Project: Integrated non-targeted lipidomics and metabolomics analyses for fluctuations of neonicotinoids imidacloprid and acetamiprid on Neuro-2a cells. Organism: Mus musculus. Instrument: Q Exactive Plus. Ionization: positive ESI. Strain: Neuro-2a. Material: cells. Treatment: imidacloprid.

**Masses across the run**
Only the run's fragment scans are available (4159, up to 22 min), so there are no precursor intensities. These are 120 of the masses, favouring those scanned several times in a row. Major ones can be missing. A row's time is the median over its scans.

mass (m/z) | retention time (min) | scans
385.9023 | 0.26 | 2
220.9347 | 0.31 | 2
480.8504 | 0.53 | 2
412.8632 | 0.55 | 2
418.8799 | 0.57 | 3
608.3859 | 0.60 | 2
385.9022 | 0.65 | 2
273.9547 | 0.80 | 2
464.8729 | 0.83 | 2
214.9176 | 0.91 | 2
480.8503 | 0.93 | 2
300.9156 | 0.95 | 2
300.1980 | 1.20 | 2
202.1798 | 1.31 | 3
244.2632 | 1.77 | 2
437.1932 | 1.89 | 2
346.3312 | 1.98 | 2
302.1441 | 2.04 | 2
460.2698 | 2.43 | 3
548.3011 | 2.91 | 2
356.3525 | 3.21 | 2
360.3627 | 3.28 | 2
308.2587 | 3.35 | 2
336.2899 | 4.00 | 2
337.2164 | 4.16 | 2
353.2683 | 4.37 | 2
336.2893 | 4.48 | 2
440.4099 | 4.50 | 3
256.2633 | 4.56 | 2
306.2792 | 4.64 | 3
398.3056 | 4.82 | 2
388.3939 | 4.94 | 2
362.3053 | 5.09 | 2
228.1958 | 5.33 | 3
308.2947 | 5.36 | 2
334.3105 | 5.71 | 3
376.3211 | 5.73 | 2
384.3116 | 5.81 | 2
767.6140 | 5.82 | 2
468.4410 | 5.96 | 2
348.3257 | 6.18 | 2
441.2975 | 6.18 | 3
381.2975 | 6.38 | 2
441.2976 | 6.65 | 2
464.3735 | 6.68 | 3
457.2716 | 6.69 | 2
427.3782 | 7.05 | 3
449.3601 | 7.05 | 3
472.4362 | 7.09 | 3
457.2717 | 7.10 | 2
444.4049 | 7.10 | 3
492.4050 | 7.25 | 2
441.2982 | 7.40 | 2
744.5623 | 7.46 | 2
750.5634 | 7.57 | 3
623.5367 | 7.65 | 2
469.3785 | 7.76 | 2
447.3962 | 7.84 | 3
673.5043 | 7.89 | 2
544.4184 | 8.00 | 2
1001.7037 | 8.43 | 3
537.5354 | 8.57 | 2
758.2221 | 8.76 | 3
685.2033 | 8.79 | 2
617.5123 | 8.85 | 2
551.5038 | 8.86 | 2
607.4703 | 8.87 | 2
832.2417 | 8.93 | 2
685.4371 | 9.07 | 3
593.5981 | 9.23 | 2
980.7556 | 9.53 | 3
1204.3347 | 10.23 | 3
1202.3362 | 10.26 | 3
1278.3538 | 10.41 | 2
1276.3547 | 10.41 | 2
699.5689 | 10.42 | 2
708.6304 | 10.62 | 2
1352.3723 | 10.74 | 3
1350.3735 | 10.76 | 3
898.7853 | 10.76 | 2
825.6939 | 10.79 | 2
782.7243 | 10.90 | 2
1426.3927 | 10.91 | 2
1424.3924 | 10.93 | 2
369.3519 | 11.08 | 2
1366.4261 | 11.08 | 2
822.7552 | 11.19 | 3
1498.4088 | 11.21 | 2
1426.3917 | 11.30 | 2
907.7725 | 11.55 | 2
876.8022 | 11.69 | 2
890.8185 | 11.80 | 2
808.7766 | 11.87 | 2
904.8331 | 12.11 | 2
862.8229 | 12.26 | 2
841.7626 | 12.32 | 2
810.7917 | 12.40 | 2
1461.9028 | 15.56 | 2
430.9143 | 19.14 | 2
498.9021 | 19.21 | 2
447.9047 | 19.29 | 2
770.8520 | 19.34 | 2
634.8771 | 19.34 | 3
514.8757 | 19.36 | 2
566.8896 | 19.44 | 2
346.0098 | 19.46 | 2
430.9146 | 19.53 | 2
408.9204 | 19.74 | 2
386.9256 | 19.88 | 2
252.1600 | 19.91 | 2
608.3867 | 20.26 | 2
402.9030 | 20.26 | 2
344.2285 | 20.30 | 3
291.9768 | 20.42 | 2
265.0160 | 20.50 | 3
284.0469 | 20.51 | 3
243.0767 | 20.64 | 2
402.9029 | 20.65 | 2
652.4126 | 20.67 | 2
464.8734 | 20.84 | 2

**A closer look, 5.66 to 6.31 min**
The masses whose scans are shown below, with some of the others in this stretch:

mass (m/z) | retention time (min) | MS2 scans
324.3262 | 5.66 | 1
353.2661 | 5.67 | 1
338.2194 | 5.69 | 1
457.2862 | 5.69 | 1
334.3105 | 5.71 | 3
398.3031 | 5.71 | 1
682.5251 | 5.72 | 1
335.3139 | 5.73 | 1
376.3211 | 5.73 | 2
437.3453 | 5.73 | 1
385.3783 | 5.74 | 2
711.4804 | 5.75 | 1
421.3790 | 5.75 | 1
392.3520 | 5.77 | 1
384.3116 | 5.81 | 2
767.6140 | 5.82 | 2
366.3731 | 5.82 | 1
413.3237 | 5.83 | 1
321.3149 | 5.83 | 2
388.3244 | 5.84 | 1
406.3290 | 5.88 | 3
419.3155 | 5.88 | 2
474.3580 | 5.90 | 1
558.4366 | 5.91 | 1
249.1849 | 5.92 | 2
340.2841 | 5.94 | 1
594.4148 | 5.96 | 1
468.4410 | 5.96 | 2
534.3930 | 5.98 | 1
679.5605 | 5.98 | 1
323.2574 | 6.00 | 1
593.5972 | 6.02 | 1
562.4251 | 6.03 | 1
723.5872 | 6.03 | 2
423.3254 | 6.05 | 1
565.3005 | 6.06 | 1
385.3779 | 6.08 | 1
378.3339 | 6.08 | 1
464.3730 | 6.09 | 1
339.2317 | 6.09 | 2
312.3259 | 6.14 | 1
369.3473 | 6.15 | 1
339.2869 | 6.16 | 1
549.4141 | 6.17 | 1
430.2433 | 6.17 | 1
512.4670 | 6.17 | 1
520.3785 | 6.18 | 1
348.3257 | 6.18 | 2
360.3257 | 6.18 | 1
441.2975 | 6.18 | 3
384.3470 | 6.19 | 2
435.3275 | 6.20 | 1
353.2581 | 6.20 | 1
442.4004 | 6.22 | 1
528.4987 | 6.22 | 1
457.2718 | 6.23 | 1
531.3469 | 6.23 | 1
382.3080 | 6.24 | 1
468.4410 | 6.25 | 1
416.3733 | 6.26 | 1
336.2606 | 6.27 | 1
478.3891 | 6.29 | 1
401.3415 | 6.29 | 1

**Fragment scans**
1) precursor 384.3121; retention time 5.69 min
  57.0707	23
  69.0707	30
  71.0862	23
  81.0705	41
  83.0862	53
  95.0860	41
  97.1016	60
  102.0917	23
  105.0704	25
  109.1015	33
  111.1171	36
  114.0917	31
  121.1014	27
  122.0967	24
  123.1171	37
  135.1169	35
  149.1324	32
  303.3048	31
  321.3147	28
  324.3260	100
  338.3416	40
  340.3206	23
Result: Fragments with one fitting formula: 111.1171 C8H15+, 97.1016 C7H13+, 95.0860 C7H11+, 83.0862 C6H11+, 81.0705 C6H9+. Candidate ion formulas, none certain: C22H42NO4+ 0.39.

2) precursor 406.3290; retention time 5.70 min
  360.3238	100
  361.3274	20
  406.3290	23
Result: Precursor loses CH2O2 to 360.3238. Best ion formula, uncertain: C23H45NNaO3+. Estimated probability 0.52.
Structure candidates for C23H45NO3 [M+Na]+, most likely first:
  Serinolamide A, CCCCCCCCCCCCCC=CCCC(=O)N(C)C(CO)COC (26%)
  something else (74%)

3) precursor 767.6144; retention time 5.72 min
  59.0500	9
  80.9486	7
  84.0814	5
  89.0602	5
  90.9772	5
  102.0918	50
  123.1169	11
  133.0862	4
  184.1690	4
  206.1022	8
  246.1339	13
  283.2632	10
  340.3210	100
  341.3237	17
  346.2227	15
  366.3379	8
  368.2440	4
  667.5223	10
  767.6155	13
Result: Best ion formula, uncertain: C44H83N2O8+. Estimated probability 0.56.

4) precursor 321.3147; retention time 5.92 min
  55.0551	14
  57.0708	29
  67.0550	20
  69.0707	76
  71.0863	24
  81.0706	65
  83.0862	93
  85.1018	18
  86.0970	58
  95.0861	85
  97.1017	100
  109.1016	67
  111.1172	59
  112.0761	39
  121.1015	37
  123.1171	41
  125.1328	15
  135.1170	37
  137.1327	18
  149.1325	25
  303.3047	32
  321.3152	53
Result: Precursor loses H2O to 303.3047. Fragments with one fitting formula: 109.1016 C8H13+, 97.1017 C7H13+, 95.0861 C7H11+, 83.0862 C6H11+, 69.0707 C5H9+.

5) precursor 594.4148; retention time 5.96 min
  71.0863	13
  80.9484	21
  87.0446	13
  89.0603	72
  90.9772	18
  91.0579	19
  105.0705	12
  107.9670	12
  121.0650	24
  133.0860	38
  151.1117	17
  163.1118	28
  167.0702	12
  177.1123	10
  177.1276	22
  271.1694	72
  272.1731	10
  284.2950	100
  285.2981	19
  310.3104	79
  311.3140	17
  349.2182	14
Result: Fragments with one fitting formula: 121.0650 C8H9O+, 105.0705 C8H9+, 89.0603 C4H9O2+, 87.0446 C4H7O2+, 71.0863 C5H11+. Commonly read as 89.0603 (polyethylene glycol unit), though other structures fit.

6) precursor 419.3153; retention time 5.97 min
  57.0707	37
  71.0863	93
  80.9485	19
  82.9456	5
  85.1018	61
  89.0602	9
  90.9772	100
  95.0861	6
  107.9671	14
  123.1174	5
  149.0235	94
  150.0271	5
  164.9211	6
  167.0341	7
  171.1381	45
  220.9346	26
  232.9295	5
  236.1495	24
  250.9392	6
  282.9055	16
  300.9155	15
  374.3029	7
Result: Likely formula C26H42O4 ([M+H]+, ion C26H43O4+). Estimated probability 0.95. Likely class: Benzene and substituted derivatives.
Structure candidates for C26H42O4 [M+H]+, most likely first:
  Maxacalcitol, C=C1C(=CC=C2CCCC3(C)C2CCC3C(C)OCCC(C)(C)O)CC(O)CC1O (36%)
  Diisononyl phthalate, CC(C)CCCCCCOC(=O)c1ccccc1C(=O)OCCCCCCC(C)C (8%)
  Octyl decyl phthalate, CCCCCCCCCCOC(=O)c1ccccc1C(=O)OCCCCCCCC (4%)
  bis(4,6-dimethylheptyl) benzene-1,2-dicarboxylate, CC(C)CC(C)CCCOC(=O)c1ccccc1C(=O)OCCCC(C)CC(C)C (4%)
  bis(4,5,5-trimethylhexyl) benzene-1,2-dicarboxylate, CC(CCCOC(=O)c1ccccc1C(=O)OCCCC(C)C(C)(C)C)C(C)(C)C (3%)
  something else (45%)

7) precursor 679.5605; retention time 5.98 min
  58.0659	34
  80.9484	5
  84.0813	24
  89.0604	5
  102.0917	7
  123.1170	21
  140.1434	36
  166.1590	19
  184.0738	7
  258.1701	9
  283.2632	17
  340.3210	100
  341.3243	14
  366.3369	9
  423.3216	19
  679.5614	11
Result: Assigned ions: 340.3210 C21H42NO2+, 140.1434 C9H18N+. Likely formula C40H74N2O6 ([M+H]+, ion C40H75N2O6+). Estimated probability 0.72.

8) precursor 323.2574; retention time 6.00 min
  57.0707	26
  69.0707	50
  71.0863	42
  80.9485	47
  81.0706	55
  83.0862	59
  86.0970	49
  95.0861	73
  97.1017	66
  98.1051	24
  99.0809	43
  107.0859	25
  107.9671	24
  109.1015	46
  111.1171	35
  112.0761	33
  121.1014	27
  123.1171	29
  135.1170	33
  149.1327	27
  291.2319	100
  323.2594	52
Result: Precursor loses CH4O to 291.2319. Fragments with one fitting formula: 97.1017 C7H13+, 95.0861 C7H11+, 83.0862 C6H11+, 81.0706 C6H9+, 69.0707 C5H9+.

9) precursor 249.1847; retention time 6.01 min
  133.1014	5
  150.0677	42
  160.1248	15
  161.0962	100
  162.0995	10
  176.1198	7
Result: Likely formula C16H24O2 ([M+H]+, ion C16H25O2+). Estimated probability 0.86.

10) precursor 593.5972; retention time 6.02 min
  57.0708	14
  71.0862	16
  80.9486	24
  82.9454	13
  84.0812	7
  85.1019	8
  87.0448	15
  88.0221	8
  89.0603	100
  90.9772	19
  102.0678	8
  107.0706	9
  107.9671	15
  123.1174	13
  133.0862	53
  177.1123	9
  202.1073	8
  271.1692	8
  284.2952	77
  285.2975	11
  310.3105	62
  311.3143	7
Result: Fragment formulas: 310.3105 C20H40NO+, 284.2952 C18H38NO+. Likely formula C38H76N2O2 ([M+H]+, ion C38H77N2O2+). Estimated probability 0.74.
Structure candidates for C38H76N2O2 [M+H]+, most likely first:
  N-[1-(octadecanoylamino)ethyl]octadecanamide, CCCCCCCCCCCCCCCCCC(=O)NC(C)NC(=O)CCCCCCCCCCCCCCCCC (41%)
  CCCCCCCCCCCCCCCCCC(=O)NCCNC(=O)CCCCCCCCCCCCCCCCC (9%)
  something else (50%)

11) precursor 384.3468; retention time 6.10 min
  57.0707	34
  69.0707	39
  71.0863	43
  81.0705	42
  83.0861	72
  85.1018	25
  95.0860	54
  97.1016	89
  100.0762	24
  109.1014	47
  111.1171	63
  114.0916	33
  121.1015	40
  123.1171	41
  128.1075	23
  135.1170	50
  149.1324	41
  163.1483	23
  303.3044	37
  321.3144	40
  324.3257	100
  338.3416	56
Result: Precursor loses CH2O2 to 338.3416, C2H4O2 to 324.3257. Composition C23H46NO3+; not identified further. Estimated probability 0.99.

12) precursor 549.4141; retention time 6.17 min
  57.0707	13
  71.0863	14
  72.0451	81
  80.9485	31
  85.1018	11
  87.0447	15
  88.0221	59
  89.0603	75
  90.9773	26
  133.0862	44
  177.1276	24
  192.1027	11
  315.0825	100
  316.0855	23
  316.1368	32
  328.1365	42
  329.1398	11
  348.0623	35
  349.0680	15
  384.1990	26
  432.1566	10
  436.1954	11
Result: Fragments with one fitting formula: 133.0862 C6H13O3+, 89.0603 C4H9O2+, 87.0447 C4H7O2+, 72.0451 C3H6NO+, 71.0863 C5H11+. Commonly read as 133.0862 (polyethylene glycol unit), 89.0603 (polyethylene glycol unit), though other structures fit.

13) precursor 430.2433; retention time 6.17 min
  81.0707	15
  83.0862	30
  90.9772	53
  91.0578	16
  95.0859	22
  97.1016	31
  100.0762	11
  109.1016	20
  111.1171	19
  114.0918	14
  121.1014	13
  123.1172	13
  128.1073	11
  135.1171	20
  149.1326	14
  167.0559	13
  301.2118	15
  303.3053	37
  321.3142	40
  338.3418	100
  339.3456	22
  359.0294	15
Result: Fragments with one fitting formula: 135.1171 C10H15+, 109.1016 C8H13+, 97.1016 C7H13+, 95.0859 C7H11+, 83.0862 C6H11+.

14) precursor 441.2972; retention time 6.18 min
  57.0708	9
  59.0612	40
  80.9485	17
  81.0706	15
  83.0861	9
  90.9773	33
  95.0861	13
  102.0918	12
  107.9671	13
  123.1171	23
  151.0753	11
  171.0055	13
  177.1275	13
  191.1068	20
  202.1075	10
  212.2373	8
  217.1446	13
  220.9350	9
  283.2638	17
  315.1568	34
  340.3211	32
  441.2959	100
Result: Fragments with one fitting formula: 102.0918 C5H12NO+, 95.0861 C7H11+, 81.0706 C6H9+, 59.0612 C2H7N2+, 57.0708 C4H9+.

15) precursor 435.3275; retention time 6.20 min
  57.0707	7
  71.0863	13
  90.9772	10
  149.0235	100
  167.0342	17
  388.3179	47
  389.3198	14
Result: Fragments with one fitting formula: 71.0863 C5H11+, 57.0707 C4H9+.

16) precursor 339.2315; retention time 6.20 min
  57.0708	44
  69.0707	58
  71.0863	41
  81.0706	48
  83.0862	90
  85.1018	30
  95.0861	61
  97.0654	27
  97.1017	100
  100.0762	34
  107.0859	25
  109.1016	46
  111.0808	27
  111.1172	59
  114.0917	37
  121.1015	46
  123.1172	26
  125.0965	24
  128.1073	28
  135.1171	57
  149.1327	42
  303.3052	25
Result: Fragments with one fitting formula: 111.1172 C8H15+, 97.1017 C7H13+, 95.0861 C7H11+, 83.0862 C6H11+, 69.0707 C5H9+.

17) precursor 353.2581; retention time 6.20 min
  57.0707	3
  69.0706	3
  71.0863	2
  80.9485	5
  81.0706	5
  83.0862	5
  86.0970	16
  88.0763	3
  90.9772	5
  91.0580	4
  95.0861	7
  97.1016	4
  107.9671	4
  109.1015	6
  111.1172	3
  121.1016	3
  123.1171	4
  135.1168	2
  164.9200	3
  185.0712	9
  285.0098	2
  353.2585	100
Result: Fragments with one fitting formula: 109.1015 C8H13+, 95.0861 C7H11+, 86.0970 C5H12N+, 83.0862 C6H11+, 81.0706 C6H9+. Commonly read as 86.0970 (leucine or isoleucine immonium), though other structures fit. Candidate ion formulas, none certain: C23H33N2O+ 0.25.

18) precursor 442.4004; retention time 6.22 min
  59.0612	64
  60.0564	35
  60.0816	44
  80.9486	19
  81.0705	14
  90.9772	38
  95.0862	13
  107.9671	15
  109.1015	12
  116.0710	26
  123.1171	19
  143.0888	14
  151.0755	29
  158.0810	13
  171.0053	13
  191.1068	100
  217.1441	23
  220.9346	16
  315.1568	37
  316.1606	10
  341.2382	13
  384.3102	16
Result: Fragments with one fitting formula: 116.0710 C5H10NO2+, 95.0862 C7H11+, 81.0705 C6H9+, 60.0816 C3H10N+, 59.0612 C2H7N2+. Candidate ion formulas, none certain: C25H52N3O3+ 0.45.

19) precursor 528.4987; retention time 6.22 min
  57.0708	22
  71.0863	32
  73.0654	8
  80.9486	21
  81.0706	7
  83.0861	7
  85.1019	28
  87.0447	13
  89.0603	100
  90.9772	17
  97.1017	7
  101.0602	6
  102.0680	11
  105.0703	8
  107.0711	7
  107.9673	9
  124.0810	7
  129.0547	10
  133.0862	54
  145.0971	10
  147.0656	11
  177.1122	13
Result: Fragments with one fitting formula: 133.0862 C6H13O3+, 89.0603 C4H9O2+, 85.1019 C6H13+, 71.0863 C5H11+, 57.0708 C4H9+. Commonly read as 133.0862 (polyethylene glycol unit), 89.0603 (polyethylene glycol unit), though other structures fit.

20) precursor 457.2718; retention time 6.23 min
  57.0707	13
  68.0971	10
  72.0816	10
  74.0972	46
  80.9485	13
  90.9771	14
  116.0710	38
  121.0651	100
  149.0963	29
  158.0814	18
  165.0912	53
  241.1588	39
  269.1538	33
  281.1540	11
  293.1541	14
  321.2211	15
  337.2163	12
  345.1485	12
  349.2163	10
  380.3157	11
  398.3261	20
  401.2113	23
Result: Precursor loses C4H8 to 401.2113. Fragments with one fitting formula: 121.0651 C8H9O+, 116.0710 C5H10NO2+, 74.0972 C4H12N+, 72.0816 C4H10N+, 57.0707 C4H9+. Candidate ion formulas, none certain: C23H41N2O5S+ 0.13.

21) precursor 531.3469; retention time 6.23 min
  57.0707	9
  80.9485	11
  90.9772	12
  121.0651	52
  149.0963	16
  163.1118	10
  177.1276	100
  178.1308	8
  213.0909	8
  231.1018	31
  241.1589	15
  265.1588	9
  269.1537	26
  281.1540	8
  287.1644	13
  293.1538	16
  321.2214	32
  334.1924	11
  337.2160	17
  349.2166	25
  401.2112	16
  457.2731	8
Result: Fragments with one fitting formula: 121.0651 C8H9O+, 57.0707 C4H9+. Candidate ion formulas, none certain: C35H47O4+ 0.75.

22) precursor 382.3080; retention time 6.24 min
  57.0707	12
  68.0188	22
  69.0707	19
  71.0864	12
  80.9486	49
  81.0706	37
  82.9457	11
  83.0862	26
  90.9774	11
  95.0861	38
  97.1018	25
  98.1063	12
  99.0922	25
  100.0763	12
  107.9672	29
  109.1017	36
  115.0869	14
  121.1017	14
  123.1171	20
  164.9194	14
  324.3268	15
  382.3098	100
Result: Likely formula C24H41NO ([M+Na]+, ion C24H41NNaO+). Another ion of the same compound would help confirm this. Estimated probability 0.91.

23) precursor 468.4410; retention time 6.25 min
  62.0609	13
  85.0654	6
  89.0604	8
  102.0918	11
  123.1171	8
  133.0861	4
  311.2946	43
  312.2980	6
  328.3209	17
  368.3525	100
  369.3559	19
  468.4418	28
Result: [M+H]+ of C29H57NO3; probably CCCCCCCCCCCCCCCCCC(=O)OCCN1C(C)(C)CC(O)CC1(C)C or a near isomer. Estimated probability 0.70.

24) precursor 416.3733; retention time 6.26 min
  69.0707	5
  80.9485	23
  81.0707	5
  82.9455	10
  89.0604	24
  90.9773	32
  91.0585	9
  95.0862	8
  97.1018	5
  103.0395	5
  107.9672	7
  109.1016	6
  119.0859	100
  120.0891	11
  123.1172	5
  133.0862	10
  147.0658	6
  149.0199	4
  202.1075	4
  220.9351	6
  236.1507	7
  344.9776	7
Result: Peaks explained: 147.0658 C6H11O4+, 119.0859 C9H11+, 95.0862 C7H11+. Best ion formula, uncertain: C24H50NO4+. Estimated probability 0.71.

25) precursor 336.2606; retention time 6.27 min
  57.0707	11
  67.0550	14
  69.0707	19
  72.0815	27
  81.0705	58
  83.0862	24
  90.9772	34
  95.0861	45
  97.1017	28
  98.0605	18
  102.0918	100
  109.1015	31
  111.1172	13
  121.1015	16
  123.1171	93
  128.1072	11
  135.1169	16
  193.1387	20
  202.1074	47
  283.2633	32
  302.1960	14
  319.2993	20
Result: Fragments with one fitting formula: 109.1015 C8H13+, 102.0918 C5H12NO+, 97.1017 C7H13+, 95.0861 C7H11+, 81.0705 C6H9+.

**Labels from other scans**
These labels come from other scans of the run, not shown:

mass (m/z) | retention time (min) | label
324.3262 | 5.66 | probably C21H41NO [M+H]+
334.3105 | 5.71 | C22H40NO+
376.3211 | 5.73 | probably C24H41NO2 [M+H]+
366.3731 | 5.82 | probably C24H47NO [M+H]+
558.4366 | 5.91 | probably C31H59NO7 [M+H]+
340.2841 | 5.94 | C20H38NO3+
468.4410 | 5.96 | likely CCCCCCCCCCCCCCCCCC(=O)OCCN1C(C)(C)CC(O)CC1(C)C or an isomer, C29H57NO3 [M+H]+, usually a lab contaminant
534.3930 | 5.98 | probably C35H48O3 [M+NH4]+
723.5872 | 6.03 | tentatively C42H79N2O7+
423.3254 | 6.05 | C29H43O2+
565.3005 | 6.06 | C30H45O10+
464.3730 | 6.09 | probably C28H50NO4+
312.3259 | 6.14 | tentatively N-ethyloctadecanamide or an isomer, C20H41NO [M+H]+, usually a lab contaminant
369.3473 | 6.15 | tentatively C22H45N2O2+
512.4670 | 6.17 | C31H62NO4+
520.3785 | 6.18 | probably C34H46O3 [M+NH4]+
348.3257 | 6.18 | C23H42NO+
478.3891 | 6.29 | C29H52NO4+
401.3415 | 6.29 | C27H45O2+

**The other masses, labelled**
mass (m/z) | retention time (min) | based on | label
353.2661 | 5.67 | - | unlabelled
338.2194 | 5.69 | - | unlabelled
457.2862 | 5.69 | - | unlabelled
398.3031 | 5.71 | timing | probably [M+Na]+ of the molecule that gives 376.3211 (C24H41NO2)
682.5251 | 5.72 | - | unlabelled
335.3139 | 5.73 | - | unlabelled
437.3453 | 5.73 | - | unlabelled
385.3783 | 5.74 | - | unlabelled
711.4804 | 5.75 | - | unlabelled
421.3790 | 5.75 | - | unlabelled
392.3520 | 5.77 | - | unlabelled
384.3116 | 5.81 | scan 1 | unlabelled
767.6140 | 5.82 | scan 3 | tentatively C44H83N2O8+
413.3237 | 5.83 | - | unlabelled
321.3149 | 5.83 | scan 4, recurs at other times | unlabelled (perhaps background, or a peak's tail)
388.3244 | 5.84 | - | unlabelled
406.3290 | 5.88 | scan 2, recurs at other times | tentatively C23H45NNaO3+ (perhaps background, or a peak's tail)
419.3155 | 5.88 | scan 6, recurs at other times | probably C26H42O4 [M+H]+ (perhaps background, or a peak's tail)
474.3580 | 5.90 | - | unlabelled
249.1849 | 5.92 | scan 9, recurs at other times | probably C16H24O2 [M+H]+ (perhaps background, or a peak's tail)
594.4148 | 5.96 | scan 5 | unlabelled
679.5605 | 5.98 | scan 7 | probably C40H74N2O6 [M+H]+
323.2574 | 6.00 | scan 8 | unlabelled
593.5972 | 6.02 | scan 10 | probably C38H76N2O2 [M+H]+
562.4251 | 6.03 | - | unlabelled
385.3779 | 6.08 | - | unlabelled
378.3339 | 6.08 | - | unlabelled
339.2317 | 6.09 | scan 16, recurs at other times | unlabelled (perhaps background, or a peak's tail)
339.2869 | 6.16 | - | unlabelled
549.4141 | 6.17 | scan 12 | unlabelled
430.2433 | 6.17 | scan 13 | unlabelled
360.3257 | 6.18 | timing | probably [M+H]+ of the molecule that gives 382.3080 (C24H41NO)
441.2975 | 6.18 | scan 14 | unlabelled
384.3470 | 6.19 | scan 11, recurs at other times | C23H46NO3+ (perhaps background, or a peak's tail)
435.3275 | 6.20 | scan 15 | unlabelled
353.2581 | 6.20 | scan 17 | unlabelled
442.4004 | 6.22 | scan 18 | unlabelled
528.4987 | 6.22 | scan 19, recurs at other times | unlabelled (perhaps background, or a peak's tail)
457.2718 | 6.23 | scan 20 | unlabelled
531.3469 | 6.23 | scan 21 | unlabelled
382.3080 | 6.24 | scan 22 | probably C24H41NO [M+Na]+
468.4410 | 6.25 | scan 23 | likely CCCCCCCCCCCCCCCCCC(=O)OCCN1C(C)(C)CC(O)CC1(C)C or an isomer, C29H57NO3 [M+H]+, usually a lab contaminant
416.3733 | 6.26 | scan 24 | tentatively C24H50NO4+
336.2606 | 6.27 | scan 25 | unlabelled

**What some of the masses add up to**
- At 5.73 min, 2 masses probably come from one molecule, C24H41NO2: 376.3211 [M+H]+ and 398.3031 [M+Na]+.
- At 6.24 min, 2 masses probably come from one molecule, C24H41NO: 382.3080 [M+Na]+ and 360.3257 [M+H]+.